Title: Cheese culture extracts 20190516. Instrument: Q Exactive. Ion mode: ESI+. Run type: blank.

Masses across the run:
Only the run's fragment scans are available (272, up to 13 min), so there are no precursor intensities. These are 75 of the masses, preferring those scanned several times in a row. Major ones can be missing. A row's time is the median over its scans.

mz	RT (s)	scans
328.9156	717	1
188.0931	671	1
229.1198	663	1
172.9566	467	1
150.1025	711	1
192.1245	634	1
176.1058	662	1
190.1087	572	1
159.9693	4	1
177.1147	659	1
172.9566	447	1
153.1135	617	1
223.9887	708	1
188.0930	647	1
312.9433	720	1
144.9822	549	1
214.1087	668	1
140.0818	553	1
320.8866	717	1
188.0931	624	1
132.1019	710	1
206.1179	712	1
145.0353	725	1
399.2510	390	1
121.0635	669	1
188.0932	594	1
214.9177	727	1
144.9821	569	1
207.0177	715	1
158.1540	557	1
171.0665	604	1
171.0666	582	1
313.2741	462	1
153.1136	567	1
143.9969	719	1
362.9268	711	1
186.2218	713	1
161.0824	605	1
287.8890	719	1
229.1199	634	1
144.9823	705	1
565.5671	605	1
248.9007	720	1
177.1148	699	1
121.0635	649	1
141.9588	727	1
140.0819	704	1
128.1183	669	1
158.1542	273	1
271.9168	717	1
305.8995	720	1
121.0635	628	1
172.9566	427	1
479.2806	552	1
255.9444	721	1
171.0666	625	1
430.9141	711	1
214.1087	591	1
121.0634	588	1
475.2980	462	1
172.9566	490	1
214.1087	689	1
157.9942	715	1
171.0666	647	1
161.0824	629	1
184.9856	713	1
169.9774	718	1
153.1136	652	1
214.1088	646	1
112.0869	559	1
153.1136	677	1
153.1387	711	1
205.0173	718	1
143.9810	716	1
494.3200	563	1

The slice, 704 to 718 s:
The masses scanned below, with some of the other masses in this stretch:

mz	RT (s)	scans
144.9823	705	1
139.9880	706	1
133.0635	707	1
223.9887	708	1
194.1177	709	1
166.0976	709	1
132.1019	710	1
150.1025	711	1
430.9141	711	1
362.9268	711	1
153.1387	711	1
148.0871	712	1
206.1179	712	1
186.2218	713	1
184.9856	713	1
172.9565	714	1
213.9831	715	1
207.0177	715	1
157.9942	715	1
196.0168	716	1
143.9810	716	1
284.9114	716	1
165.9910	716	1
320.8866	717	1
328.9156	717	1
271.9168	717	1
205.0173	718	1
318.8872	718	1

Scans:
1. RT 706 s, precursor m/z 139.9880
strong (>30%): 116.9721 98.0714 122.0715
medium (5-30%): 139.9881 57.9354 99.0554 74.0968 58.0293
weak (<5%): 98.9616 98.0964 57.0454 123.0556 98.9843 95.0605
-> No formula scored well. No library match.

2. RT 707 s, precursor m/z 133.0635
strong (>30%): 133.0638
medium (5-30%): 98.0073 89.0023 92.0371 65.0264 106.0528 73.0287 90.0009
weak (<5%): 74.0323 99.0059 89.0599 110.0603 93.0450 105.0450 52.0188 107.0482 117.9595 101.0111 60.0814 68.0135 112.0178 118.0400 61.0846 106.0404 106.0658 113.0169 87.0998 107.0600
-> Neutral losses: HCN to 106.0528. By mass alone: 118.0400 C6H4N3+, 106.0404 C5H4N3+, 105.0450 C6H5N2+, 93.0450 C5H5N2+. No formula scored well. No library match.

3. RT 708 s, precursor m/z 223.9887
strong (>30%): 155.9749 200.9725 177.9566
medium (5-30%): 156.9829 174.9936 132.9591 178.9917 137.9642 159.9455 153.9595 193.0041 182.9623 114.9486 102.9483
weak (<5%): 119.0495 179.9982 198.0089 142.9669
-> Reads as inorganic or metal-containing ion.

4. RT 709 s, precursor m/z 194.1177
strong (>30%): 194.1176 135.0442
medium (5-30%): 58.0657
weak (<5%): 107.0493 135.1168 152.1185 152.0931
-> Tentatively (4-carboxyphenyl)methyl-trimethylazanium, C[N+](C)(C)Cc1ccc(C(=O)O)cc1 or a related isomer (C11H16NO2, [M]+).
Fragment ions:
- 194.1176 C11H16NO2+ (precursor)
- 135.0442 C8H7O2+
- 107.0493 C7H7O+
- 58.0657 C3H8N+
Possible structures for C11H16NO2 [M]+ (probability):
- 35% (4-carboxyphenyl)methyl-trimethylazanium, C[N+](C)(C)Cc1ccc(C(=O)O)cc1
- 6% (3-carboxyphenyl)methyl-trimethylazanium, C[N+](C)(C)Cc1cccc(C(=O)O)c1
- 59% none of these

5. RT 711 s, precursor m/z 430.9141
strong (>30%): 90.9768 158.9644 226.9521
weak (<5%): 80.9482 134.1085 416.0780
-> Reads as salt cluster ion.

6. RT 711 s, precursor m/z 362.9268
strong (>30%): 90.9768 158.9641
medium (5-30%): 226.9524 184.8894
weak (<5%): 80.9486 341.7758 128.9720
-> Reads as salt cluster ion.

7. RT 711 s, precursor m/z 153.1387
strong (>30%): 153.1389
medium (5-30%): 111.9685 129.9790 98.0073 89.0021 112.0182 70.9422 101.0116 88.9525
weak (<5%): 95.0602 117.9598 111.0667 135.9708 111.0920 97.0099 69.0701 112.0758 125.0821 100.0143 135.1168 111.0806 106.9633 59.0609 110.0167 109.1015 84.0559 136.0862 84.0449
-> Composition C9H17N2+; not identified further. A better scan would help confirm this.

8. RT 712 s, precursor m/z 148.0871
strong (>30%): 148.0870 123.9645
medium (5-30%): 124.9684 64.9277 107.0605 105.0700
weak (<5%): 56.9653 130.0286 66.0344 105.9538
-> Ion formula probably C8H10N3+.

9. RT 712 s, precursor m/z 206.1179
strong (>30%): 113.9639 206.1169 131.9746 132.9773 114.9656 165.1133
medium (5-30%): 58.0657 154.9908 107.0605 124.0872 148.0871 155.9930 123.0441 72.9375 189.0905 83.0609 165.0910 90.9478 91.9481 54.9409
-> Ion formula probably C12H16NO2+. The call may need more than this one scan. Some main peaks are unassigned, so the spectrum may be mixed.

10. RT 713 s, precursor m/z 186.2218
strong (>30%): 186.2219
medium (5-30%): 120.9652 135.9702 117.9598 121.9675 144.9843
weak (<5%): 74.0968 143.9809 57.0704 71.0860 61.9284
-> Ion formula probably C12H28N+.

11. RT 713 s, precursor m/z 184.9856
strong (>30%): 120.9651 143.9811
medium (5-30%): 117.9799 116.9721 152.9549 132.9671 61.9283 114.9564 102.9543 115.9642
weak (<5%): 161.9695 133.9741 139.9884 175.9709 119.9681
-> Reads as inorganic or metal-containing ion.

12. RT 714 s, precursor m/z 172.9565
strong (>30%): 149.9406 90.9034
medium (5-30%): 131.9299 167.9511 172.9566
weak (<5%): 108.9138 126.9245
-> Reads as inorganic or metal-containing ion.

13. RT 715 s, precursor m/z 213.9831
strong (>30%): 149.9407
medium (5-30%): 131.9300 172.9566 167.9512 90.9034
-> Reads as inorganic or metal-containing ion.

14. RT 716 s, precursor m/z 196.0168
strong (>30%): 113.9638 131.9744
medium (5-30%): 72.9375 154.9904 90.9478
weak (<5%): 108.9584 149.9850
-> Reads as inorganic or metal-containing ion.

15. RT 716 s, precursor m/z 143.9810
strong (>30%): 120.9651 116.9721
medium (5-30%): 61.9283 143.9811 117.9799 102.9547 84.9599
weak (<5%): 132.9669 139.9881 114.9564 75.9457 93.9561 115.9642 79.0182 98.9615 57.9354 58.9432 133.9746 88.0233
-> Reads as inorganic or metal-containing ion.

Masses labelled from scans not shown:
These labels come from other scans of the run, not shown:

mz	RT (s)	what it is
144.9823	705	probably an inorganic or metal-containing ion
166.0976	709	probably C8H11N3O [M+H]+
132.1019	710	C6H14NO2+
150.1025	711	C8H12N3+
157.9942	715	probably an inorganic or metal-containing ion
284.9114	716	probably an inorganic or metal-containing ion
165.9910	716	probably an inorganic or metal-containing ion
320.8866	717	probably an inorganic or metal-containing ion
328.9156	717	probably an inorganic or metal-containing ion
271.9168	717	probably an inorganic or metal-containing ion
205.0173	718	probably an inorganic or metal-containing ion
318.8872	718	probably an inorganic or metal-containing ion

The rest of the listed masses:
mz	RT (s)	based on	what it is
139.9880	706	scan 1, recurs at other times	unlabelled (perhaps background, or a peak's tail)
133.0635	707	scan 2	unlabelled
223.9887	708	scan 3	probably an inorganic or metal-containing ion
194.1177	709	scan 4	tentatively (4-carboxyphenyl)methyl-trimethylazanium or an isomer, C11H16NO2 [M]+, usually a lab contaminant
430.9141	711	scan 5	probably a salt cluster ion
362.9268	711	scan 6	probably a salt cluster ion
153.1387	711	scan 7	probably C9H17N2+
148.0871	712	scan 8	tentatively C8H10N3+
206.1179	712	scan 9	tentatively C12H16NO2+ (the spectrum may be mixed)
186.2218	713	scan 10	tentatively C12H28N+
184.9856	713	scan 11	probably an inorganic or metal-containing ion
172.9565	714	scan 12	probably an inorganic or metal-containing ion
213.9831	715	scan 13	probably an inorganic or metal-containing ion
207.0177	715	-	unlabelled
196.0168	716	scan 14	probably an inorganic or metal-containing ion
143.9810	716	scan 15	probably an inorganic or metal-containing ion